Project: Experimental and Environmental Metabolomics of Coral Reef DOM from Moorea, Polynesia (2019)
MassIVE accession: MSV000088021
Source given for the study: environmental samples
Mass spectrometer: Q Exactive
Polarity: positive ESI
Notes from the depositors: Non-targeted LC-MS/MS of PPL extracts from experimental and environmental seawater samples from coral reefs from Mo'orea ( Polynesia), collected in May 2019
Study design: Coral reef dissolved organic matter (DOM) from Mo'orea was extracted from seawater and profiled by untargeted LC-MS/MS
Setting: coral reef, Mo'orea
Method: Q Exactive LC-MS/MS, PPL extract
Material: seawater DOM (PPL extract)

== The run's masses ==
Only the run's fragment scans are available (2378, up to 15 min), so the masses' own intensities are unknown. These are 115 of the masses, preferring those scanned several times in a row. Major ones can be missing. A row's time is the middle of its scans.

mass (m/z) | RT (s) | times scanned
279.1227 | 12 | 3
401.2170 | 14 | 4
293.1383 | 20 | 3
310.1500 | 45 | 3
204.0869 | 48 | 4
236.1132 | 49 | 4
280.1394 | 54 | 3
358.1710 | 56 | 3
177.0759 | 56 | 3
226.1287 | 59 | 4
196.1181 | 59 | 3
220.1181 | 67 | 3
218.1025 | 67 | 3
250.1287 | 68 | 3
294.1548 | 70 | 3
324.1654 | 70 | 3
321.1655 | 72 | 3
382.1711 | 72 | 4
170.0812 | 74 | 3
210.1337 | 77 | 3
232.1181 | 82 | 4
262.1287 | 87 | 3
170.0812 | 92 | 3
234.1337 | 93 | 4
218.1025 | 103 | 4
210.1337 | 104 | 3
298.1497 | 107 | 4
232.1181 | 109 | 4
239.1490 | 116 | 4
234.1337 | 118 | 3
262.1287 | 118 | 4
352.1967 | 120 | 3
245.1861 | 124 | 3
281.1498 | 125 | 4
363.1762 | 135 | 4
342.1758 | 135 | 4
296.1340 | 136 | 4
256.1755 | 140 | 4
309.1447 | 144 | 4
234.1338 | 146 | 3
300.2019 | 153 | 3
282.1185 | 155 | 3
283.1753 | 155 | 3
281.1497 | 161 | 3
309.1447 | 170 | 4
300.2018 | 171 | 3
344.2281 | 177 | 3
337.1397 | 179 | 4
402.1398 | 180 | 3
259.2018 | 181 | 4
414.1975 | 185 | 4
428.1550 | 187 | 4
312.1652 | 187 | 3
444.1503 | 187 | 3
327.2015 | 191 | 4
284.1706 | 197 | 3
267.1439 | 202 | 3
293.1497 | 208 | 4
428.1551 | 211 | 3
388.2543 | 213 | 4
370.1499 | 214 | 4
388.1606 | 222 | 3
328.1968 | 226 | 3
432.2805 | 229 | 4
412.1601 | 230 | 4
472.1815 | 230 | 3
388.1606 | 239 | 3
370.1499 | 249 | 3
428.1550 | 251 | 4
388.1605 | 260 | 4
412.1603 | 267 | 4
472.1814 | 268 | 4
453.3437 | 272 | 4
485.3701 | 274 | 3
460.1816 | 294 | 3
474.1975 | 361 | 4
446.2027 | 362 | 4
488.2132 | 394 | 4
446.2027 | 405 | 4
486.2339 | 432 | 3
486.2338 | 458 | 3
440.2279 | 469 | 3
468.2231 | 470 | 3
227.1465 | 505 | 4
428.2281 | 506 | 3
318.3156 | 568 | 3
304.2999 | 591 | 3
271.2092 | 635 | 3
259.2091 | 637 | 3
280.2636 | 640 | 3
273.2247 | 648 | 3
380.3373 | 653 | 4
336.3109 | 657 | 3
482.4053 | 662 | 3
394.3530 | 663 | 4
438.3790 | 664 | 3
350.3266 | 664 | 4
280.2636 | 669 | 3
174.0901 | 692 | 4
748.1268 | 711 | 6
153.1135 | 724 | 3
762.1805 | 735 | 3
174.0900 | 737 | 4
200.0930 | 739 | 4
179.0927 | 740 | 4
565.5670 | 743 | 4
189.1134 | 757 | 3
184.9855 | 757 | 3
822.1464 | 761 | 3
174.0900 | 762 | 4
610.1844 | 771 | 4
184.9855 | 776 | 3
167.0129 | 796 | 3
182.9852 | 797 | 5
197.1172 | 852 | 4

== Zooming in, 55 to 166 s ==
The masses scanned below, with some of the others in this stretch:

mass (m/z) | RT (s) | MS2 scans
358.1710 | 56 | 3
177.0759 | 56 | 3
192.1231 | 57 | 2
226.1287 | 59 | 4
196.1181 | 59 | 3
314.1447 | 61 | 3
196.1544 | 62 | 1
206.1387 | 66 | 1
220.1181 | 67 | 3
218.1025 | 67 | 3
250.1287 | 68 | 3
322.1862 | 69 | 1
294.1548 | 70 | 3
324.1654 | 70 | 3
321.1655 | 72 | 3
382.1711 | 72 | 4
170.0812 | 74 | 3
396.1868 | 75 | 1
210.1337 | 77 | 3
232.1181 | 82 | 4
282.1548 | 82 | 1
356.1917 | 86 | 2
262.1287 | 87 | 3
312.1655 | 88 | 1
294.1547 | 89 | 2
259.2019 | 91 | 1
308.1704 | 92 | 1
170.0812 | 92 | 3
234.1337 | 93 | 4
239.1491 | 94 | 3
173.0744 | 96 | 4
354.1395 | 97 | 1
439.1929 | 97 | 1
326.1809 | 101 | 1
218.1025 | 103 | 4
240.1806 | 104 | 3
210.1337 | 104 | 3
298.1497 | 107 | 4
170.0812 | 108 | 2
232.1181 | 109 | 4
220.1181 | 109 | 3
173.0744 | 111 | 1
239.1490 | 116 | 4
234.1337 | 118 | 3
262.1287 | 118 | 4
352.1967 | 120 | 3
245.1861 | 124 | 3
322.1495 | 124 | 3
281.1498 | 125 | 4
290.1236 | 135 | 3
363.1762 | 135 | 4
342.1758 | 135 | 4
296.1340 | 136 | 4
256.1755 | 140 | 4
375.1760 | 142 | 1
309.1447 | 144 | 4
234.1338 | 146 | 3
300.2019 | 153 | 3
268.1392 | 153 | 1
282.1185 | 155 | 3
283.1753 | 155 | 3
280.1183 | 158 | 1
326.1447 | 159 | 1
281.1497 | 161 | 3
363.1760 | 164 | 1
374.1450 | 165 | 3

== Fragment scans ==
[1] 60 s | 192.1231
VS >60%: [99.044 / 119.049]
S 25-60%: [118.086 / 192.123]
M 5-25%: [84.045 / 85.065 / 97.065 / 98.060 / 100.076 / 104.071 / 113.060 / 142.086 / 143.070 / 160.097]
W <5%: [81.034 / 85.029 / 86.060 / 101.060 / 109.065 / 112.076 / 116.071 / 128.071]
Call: The ion is C8H18NO4+.
Fragment ions: 84.045 C4H6NO+; 85.065 C5H9O+; 97.065 C6H9O+; 98.060 C5H8NO+; 99.044 C5H7O2+; 100.076 C5H10NO+ (C3H8O3 lost); 104.071 C4H10NO2+ (C4H8O2 lost); 113.060 C6H9O2+; 118.086 C5H12NO2+ (C3H6O2 lost); 142.086 C7H12NO2+; 143.070 C7H11O3+; 160.097 C7H14NO3+ (CH4O lost); 192.123 C8H18NO4+ precursor

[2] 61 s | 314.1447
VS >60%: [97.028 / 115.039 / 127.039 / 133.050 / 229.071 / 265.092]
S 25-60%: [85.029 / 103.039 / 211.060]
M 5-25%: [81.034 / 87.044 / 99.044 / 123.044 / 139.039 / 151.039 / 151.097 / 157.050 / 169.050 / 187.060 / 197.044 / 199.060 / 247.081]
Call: [M+NH4]+ of C11H20O9; a weak lead is COC(=O)C1(OC)CC(O)C(O)C(C(O)C(O)CO)O1 or something close to it.
Fragment ions: 81.034 C5H5O+; 85.029 C4H5O2+; 87.044 C4H7O2+; 97.028 C5H5O2+; 99.044 C5H7O2+; 103.039 C4H7O3+; 115.039 C5H7O3+; 123.044 C7H7O2+; 127.039 C6H7O3+; 133.050 C5H9O4+; 139.039 C7H7O3+; 151.039 C8H7O3+; 151.097 C6H15O4+; 157.050 C7H9O4+; 169.050 C8H9O4+; 187.060 C8H11O5+; 197.044 C9H9O5+; 199.060 C9H11O5+; 211.060 C10H11O5+; 229.071 C10H13O6+; 247.081 C10H15O7+; 265.092 C10H17O8+
Chance of each structure for C11H20O9 [M+NH4]+: COC(=O)C1(OC)CC(O)C(O)C(C(O)C(O)CO)O1: 0.20; none of these: 0.80

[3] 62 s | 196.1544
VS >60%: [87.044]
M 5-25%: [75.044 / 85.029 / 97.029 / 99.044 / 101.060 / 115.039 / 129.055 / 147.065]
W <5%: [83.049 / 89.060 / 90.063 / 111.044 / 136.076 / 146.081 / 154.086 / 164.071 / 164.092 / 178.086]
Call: C8H22NO4+; most likely C8H18O4 as [M+NH4]+. No structure assigned.
Fragment ions: 75.044 C3H7O2+; 85.029 C4H5O2+; 87.044 C4H7O2+; 99.044 C5H7O2+; 101.060 C5H9O2+

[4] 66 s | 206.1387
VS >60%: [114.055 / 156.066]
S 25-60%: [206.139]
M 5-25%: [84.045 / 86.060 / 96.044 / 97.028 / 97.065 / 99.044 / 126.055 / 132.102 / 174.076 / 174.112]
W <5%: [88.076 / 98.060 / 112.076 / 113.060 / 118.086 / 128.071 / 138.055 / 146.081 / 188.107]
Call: The ion is C9H20NO4+. Much of the strong signal is not assigned to this ion.

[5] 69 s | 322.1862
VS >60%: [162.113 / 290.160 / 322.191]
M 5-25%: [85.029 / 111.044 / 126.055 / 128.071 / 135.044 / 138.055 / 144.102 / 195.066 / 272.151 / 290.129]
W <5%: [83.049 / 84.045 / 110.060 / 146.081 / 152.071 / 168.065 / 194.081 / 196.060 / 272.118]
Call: Precursor loses CH4O to 290.160. Candidate ion formulas, none certain: C14H28NO7+, score 0.70. Assuming C14H28NO7+: fragments: 290.160 C13H24NO6+, 168.065 C8H10NO3+, 162.113 C7H16NO3+, 152.071 C8H10NO2+, 135.044 C8H7O2+, 111.044 C6H7O2+, 85.029 C4H5O2+, 83.049 C5H7O+. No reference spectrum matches.

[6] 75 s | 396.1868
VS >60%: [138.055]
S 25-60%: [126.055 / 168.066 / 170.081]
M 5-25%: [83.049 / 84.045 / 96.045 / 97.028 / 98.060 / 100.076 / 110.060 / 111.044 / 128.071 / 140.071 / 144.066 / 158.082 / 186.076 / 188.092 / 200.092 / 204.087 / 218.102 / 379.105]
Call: [M+H]+ of C16H29NO10; a weak lead is COC1OC(C)C(OC2OC(CO)C(O)C(OC)C2NC(C)=O)C(O)C1O or something close to it.
Fragment ions: 83.049 C5H7O+; 84.045 C4H6NO+; 96.045 C5H6NO+; 97.028 C5H5O2+; 98.060 C5H8NO+; 100.076 C5H10NO+; 110.060 C6H8NO+; 111.044 C6H7O2+; 126.055 C6H8NO2+; 128.071 C6H10NO2+; 138.055 C7H8NO2+; 140.071 C7H10NO2+; 144.066 C6H10NO3+; 158.082 C7H12NO3+; 168.066 C8H10NO3+; 170.081 C8H12NO3+; 186.076 C8H12NO4+; 188.092 C8H14NO4+; 200.092 C9H14NO4+; 204.087 C8H14NO5+; 218.102 C9H16NO5+

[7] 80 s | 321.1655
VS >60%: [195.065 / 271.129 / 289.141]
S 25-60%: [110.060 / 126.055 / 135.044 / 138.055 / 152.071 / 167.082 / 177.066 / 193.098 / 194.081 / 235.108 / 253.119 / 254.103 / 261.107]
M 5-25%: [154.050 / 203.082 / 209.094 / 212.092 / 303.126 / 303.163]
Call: C13H25N2O7+; most likely C13H24N2O7 as [M+H]+. No structure assigned.
Fragment ions: 110.060 C6H8NO+; 126.055 C6H8NO2+; 135.044 C8H7O2+; 138.055 C7H8NO2+; 152.071 C8H10NO2+; 154.050 C7H8NO3+; 167.082 C8H11N2O2+; 194.081 C10H12NO3+; 195.065 C10H11O4+; 203.082 C11H11N2O2+; 212.092 C10H14NO4+; 235.108 C12H15N2O3+; 253.119 C12H17N2O4+; 254.103 C12H16NO5+; 261.107 C10H17N2O6+ (C3H8O lost); 271.129 C12H19N2O5+

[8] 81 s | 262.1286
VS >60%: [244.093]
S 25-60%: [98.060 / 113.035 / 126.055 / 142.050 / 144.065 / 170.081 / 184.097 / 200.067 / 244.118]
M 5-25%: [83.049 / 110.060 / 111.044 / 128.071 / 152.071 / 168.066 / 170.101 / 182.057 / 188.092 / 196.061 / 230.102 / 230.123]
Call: Ion formula probably C11H20NO6+.
Fragment ions: 83.049 C5H7O+; 98.060 C5H8NO+; 110.060 C6H8NO+; 111.044 C6H7O2+; 126.055 C6H8NO2+; 128.071 C6H10NO2+; 142.050 C6H8NO3+; 144.065 C6H10NO3+; 152.071 C8H10NO2+; 168.066 C8H10NO3+; 170.081 C8H12NO3+ (C3H8O3 lost); 184.097 C9H14NO3+ (C2H6O3 lost); 188.092 C8H14NO4+ (C3H6O2 lost); 196.061 C9H10NO4+; 230.102 C10H16NO5+ (CH4O lost); 244.118 C11H18NO5+ (H2O lost)

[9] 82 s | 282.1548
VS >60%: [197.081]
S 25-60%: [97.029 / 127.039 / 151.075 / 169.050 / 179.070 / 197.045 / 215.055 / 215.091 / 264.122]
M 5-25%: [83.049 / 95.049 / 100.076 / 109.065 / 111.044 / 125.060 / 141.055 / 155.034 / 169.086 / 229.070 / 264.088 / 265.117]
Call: Ion formula probably C11H24NO7+.
Fragment ions: 83.049 C5H7O+; 95.049 C6H7O+; 97.029 C5H5O2+; 109.065 C7H9O+; 111.044 C6H7O2+; 125.060 C7H9O2+; 127.039 C6H7O3+; 141.055 C7H9O3+; 151.075 C9H11O2+; 155.034 C7H7O4+; 169.050 C8H9O4+; 169.086 C9H13O3+; 179.070 C10H11O3+; 197.081 C10H13O4+; 215.091 C10H15O5+

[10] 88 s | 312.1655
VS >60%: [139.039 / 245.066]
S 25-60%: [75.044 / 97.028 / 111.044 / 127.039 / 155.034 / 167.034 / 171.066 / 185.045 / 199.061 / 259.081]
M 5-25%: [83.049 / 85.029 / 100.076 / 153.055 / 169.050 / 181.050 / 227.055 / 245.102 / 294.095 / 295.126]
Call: Ion formula probably C12H26NO8+. Another ion of the same compound would help confirm this.
Fragment ions: 75.044 C3H7O2+; 83.049 C5H7O+; 85.029 C4H5O2+; 97.028 C5H5O2+; 100.076 C5H10NO+; 111.044 C6H7O2+; 127.039 C6H7O3+; 139.039 C7H7O3+; 153.055 C8H9O3+; 155.034 C7H7O4+; 167.034 C8H7O4+; 169.050 C8H9O4+; 171.066 C8H11O4+; 181.050 C9H9O4+; 199.061 C9H11O5+; 245.102 C11H17O6+

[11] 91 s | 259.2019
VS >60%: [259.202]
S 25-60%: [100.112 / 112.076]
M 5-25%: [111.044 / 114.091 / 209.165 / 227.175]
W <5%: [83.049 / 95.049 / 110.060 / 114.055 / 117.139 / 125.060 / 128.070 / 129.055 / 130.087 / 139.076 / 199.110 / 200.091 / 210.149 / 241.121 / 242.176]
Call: [M+H]+ of C13H26N2O3; a weak lead is 7-(6-aminohexylamino)-7-oxoheptanoic acid, NCCCCCCNC(=O)CCCCCC(=O)O or something close to it.
Fragment ions: 83.049 C5H7O+; 95.049 C6H7O+; 100.112 C6H14N+; 110.060 C6H8NO+; 111.044 C6H7O2+; 112.076 C6H10NO+; 114.055 C5H8NO2+; 114.091 C6H12NO+; 117.139 C6H17N2+; 125.060 C7H9O2+; 128.070 C6H10NO2+; 129.055 C6H9O3+; 130.087 C6H12NO2+; 139.076 C8H11O2+; 209.165 C12H21N2O+; 210.149 C12H20NO2+; 227.175 C12H23N2O2+ (CH4O lost); 242.176 C13H24NO3+ (NH3 lost); 259.202 C13H27N2O3+ precursor
Chance of each structure for C13H26N2O3 [M+H]+: 7-(6-aminohexylamino)-7-oxoheptanoic acid, NCCCCCCNC(=O)CCCCCC(=O)O: 0.27; methyl 6-(6-aminohexylamino)-6-oxohexanoate, COC(=O)CCCCC(=O)NCCCCCCN: 0.03; none of these: 0.70

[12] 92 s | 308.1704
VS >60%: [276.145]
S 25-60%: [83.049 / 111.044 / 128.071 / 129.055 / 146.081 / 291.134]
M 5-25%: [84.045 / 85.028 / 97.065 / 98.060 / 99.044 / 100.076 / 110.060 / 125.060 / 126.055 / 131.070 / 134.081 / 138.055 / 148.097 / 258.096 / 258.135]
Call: Ion formula probably C13H26NO7+. Another ion of the same compound would help confirm this.
Fragment ions: 83.049 C5H7O+; 84.045 C4H6NO+; 85.028 C4H5O2+; 97.065 C6H9O+; 98.060 C5H8NO+; 99.044 C5H7O2+; 100.076 C5H10NO+; 110.060 C6H8NO+; 111.044 C6H7O2+; 125.060 C7H9O2+; 126.055 C6H8NO2+; 128.071 C6H10NO2+; 129.055 C6H9O3+; 131.070 C6H11O3+; 134.081 C5H12NO3+; 138.055 C7H8NO2+; 146.081 C6H12NO3+; 148.097 C6H14NO3+; 276.145 C12H22NO6+ (CH4O lost)

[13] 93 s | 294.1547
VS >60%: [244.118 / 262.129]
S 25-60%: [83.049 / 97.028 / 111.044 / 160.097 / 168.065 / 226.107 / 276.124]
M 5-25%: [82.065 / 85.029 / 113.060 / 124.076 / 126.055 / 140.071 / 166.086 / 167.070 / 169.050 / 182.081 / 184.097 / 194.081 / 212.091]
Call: C12H24NO7+; most likely C12H23NO7 as [M+H]+. No structure assigned.
Fragment ions: 82.065 C5H8N+; 83.049 C5H7O+; 85.029 C4H5O2+; 97.028 C5H5O2+; 111.044 C6H7O2+; 113.060 C6H9O2+; 124.076 C7H10NO+; 126.055 C6H8NO2+; 140.071 C7H10NO2+; 160.097 C7H14NO3+; 166.086 C9H12NO2+; 167.070 C9H11O3+; 182.081 C9H12NO3+; 184.097 C9H14NO3+; 194.081 C10H12NO3+; 212.091 C10H14NO4+; 226.107 C11H16NO4+; 244.118 C11H18NO5+; 262.129 C11H20NO6+ (CH4O lost)

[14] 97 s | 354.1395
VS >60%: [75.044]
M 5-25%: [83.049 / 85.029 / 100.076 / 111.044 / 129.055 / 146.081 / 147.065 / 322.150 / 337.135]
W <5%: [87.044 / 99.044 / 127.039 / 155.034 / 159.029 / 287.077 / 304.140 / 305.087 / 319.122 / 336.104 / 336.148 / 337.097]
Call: C13H24NO10+; most likely C13H20O10 as [M+NH4]+. No structure assigned.
Fragment ions: 75.044 C3H7O2+; 83.049 C5H7O+; 85.029 C4H5O2+; 99.044 C5H7O2+; 111.044 C6H7O2+; 129.055 C6H9O3+; 147.065 C6H11O4+; 159.029 C6H7O5+; 305.087 C12H17O9+

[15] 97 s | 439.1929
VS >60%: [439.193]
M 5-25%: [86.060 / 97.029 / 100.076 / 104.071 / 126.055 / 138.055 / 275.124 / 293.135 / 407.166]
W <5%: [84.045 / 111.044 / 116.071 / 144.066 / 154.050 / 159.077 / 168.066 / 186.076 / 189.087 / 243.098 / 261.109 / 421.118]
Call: Ion formula probably C17H31N2O11+.
Fragment ions: 84.045 C4H6NO+; 86.060 C4H8NO+; 97.029 C5H5O2+; 100.076 C5H10NO+; 104.071 C4H10NO2+; 111.044 C6H7O2+; 116.071 C5H10NO2+; 126.055 C6H8NO2+; 138.055 C7H8NO2+; 144.066 C6H10NO3+; 154.050 C7H8NO3+; 159.077 C6H11N2O3+; 168.066 C8H10NO3+; 186.076 C8H12NO4+; 189.087 C7H13N2O4+; 243.098 C10H15N2O5+; 261.109 C10H17N2O6+; 275.124 C11H19N2O6+; 293.135 C11H21N2O7+; 407.166 C16H27N2O10+ (CH4O lost); 439.193 C17H31N2O11+ precursor

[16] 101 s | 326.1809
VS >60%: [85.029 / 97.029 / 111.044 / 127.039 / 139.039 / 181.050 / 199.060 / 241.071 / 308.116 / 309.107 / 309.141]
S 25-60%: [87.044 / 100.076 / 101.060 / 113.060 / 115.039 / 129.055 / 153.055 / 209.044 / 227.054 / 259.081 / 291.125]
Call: Ion formula probably C13H28NO8+. This spectrum alone may not be enough to confirm it.
Fragment ions: 85.029 C4H5O2+; 87.044 C4H7O2+; 97.029 C5H5O2+; 101.060 C5H9O2+; 111.044 C6H7O2+; 113.060 C6H9O2+; 115.039 C5H7O3+; 127.039 C6H7O3+; 129.055 C6H9O3+; 139.039 C7H7O3+; 153.055 C8H9O3+

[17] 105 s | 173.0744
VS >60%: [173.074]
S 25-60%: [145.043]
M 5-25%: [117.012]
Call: C7H13N2OS+; most likely C7H12N2OS as [M+H]+. No structure assigned.
Fragment ions: 117.012 C3H5N2OS+ (C4H8 lost); 145.043 C5H9N2OS+ (C2H4 lost); 173.074 C7H13N2OS+ precursor

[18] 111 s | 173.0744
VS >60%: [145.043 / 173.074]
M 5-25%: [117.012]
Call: C7H13N2OS+; most likely C7H12N2OS as [M+H]+. No structure assigned.
Fragment ions: 117.012 C3H5N2OS+ (C4H8 lost); 145.043 C5H9N2OS+ (C2H4 lost); 173.074 C7H13N2OS+ precursor

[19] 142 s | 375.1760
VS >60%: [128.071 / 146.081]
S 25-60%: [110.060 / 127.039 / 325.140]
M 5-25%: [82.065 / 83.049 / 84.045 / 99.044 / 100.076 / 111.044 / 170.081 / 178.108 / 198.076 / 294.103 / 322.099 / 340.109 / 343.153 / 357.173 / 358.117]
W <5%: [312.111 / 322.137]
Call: C16H27N2O8+; most likely C16H26N2O8 as [M+H]+. No structure assigned.
Fragment ions: 82.065 C5H8N+; 83.049 C5H7O+; 84.045 C4H6NO+; 99.044 C5H7O2+; 100.076 C5H10NO+; 110.060 C6H8NO+; 111.044 C6H7O2+; 127.039 C6H7O3+; 128.071 C6H10NO2+; 146.081 C6H12NO3+; 170.081 C8H12NO3+; 178.108 C7H16NO4+; 198.076 C9H12NO4+; 325.140 C15H21N2O6+

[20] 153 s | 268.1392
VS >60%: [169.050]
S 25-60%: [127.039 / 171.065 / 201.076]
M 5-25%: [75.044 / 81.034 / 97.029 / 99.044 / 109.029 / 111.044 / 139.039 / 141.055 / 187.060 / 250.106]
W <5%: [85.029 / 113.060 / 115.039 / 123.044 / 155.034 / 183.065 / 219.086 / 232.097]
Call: C10H22NO7+; most likely C10H18O7 as [M+NH4]+. No structure assigned.
Fragment ions: 75.044 C3H7O2+; 81.034 C5H5O+; 97.029 C5H5O2+; 99.044 C5H7O2+; 109.029 C6H5O2+; 111.044 C6H7O2+; 127.039 C6H7O3+; 139.039 C7H7O3+; 141.055 C7H9O3+; 169.050 C8H9O4+; 171.065 C8H11O4+; 187.060 C8H11O5+; 201.076 C9H13O5+

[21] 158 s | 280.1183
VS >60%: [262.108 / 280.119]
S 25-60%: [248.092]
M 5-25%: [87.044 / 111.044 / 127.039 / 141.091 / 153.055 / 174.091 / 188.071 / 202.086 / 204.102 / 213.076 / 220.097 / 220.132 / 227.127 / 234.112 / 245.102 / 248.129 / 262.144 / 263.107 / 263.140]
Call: The ion is C14H18NO5+.
Fragment ions: 87.044 C4H7O2+; 111.044 C6H7O2+; 127.039 C6H7O3+; 141.091 C8H13O2+; 153.055 C8H9O3+; 174.091 C11H12NO+; 188.071 C11H10NO2+ (C3H8O3 lost); 202.086 C12H12NO2+ (C2H6O3 lost); 204.102 C12H14NO2+ (C2H4O3 lost); 213.076 C10H13O5+ (C4H5N lost); 220.097 C12H14NO3+ (C2H4O2 lost); 234.112 C13H16NO3+ (CH2O2 lost); 248.092 C13H14NO4+ (CH4O lost); 262.108 C14H16NO4+ (H2O lost); 280.119 C14H18NO5+ precursor

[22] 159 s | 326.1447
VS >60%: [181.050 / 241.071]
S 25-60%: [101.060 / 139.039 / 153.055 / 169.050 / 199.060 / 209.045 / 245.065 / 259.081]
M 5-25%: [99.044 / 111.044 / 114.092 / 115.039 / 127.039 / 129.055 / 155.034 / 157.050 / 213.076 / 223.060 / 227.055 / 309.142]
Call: C12H24NO9+; most likely C12H20O9 as [M+NH4]+. No structure assigned.
Fragment ions: 99.044 C5H7O2+; 101.060 C5H9O2+; 111.044 C6H7O2+; 115.039 C5H7O3+; 127.039 C6H7O3+; 129.055 C6H9O3+; 139.039 C7H7O3+; 153.055 C8H9O3+; 155.034 C7H7O4+; 157.050 C7H9O4+; 169.050 C8H9O4+; 181.050 C9H9O4+; 199.060 C9H11O5+; 209.045 C10H9O5+; 213.076 C10H13O5+; 223.060 C11H11O5+; 227.055 C10H11O6+; 241.071 C11H13O6+; 245.065 C10H13O7+; 259.081 C11H15O7+

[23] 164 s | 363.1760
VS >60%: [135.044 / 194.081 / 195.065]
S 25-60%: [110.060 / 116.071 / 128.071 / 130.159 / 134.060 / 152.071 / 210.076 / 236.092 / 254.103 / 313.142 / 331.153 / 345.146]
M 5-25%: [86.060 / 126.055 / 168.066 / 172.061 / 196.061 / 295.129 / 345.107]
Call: C15H27N2O8+; most likely C15H26N2O8 as [M+H]+. No structure assigned.
Fragment ions: 86.060 C4H8NO+; 110.060 C6H8NO+; 116.071 C5H10NO2+; 126.055 C6H8NO2+; 128.071 C6H10NO2+; 130.159 C8H20N+; 134.060 C8H8NO+; 135.044 C8H7O2+; 152.071 C8H10NO2+; 168.066 C8H10NO3+; 172.061 C7H10NO4+; 194.081 C10H12NO3+; 195.065 C10H11O4+; 196.061 C9H10NO4+; 236.092 C12H14NO4+; 254.103 C12H16NO5+; 295.129 C14H19N2O5+

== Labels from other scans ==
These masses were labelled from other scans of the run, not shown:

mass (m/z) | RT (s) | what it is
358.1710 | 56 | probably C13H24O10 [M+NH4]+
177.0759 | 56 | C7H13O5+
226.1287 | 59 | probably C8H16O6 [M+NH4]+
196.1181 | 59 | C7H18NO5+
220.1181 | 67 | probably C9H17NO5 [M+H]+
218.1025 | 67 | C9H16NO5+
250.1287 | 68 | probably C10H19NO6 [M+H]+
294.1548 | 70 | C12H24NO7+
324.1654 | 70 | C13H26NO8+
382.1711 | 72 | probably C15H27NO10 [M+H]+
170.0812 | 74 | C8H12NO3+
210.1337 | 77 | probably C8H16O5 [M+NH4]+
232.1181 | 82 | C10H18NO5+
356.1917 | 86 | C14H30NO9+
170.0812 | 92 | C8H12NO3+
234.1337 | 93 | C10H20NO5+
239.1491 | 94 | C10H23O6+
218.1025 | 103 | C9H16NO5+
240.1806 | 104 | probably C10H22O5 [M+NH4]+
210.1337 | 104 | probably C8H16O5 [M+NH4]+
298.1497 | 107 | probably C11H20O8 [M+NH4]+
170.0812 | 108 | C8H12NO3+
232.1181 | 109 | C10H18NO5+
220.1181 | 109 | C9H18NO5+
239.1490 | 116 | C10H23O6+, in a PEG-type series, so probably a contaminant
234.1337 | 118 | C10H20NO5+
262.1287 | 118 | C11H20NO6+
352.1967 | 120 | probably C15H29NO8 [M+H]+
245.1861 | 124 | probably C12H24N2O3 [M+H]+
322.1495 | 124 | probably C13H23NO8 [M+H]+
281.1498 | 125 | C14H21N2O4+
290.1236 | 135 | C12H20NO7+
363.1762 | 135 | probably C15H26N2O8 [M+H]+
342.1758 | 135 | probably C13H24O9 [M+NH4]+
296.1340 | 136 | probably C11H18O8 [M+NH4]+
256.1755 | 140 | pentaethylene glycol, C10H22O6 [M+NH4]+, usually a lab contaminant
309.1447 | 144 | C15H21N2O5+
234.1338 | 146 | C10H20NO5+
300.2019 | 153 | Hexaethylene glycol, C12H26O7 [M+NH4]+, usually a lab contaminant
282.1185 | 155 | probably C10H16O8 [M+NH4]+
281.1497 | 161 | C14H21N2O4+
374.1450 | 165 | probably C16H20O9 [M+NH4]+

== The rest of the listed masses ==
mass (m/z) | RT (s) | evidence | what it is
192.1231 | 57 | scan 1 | C8H18NO4+
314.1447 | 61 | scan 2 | tentatively COC(=O)C1(OC)CC(O)C(O)C(C(O)C(O)CO)O1 or an isomer, C11H20O9 [M+NH4]+
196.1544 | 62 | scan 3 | probably C8H18O4 [M+NH4]+
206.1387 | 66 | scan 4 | probably C9H20NO4+ (the spectrum may be mixed)
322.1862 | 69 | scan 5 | no label
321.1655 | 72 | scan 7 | probably C13H24N2O7 [M+H]+
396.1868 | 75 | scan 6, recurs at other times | tentatively COC1OC(C)C(OC2OC(CO)C(O)C(OC)C2NC(C)=O)C(O)C1O or an isomer, C16H29NO10 [M+H]+ (perhaps background, or a peak's tail)
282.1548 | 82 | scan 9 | tentatively C11H24NO7+
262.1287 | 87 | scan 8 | tentatively C11H20NO6+
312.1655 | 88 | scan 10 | tentatively C12H26NO8+
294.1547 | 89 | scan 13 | probably C12H23NO7 [M+H]+
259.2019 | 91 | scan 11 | tentatively 7-(6-aminohexylamino)-7-oxoheptanoic acid or an isomer, C13H26N2O3 [M+H]+, usually a lab contaminant
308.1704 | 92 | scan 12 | tentatively C13H26NO7+
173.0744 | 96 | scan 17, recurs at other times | probably C7H12N2OS [M+H]+ (perhaps background, or a peak's tail)
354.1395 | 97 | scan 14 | probably C13H20O10 [M+NH4]+
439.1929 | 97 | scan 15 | tentatively C17H31N2O11+
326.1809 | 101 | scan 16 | tentatively C13H28NO8+
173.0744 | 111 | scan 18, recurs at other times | probably C7H12N2OS [M+H]+ (perhaps background, or a peak's tail)
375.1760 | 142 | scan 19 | probably C16H26N2O8 [M+H]+
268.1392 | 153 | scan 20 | probably C10H18O7 [M+NH4]+
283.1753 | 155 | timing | probably [M+H]+ of the molecule that gives 300.2019 (Hexaethylene glycol), usually a lab contaminant
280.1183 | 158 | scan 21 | C14H18NO5+
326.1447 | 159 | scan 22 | probably C12H20O9 [M+NH4]+
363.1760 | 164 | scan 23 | probably C15H26N2O8 [M+H]+

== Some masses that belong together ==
- At 153 s, 2 masses probably come from one molecule, Hexaethylene glycol (C12H26O7), usually a lab contaminant: 300.2019 [M+NH4]+ and 283.1753 [M+H]+.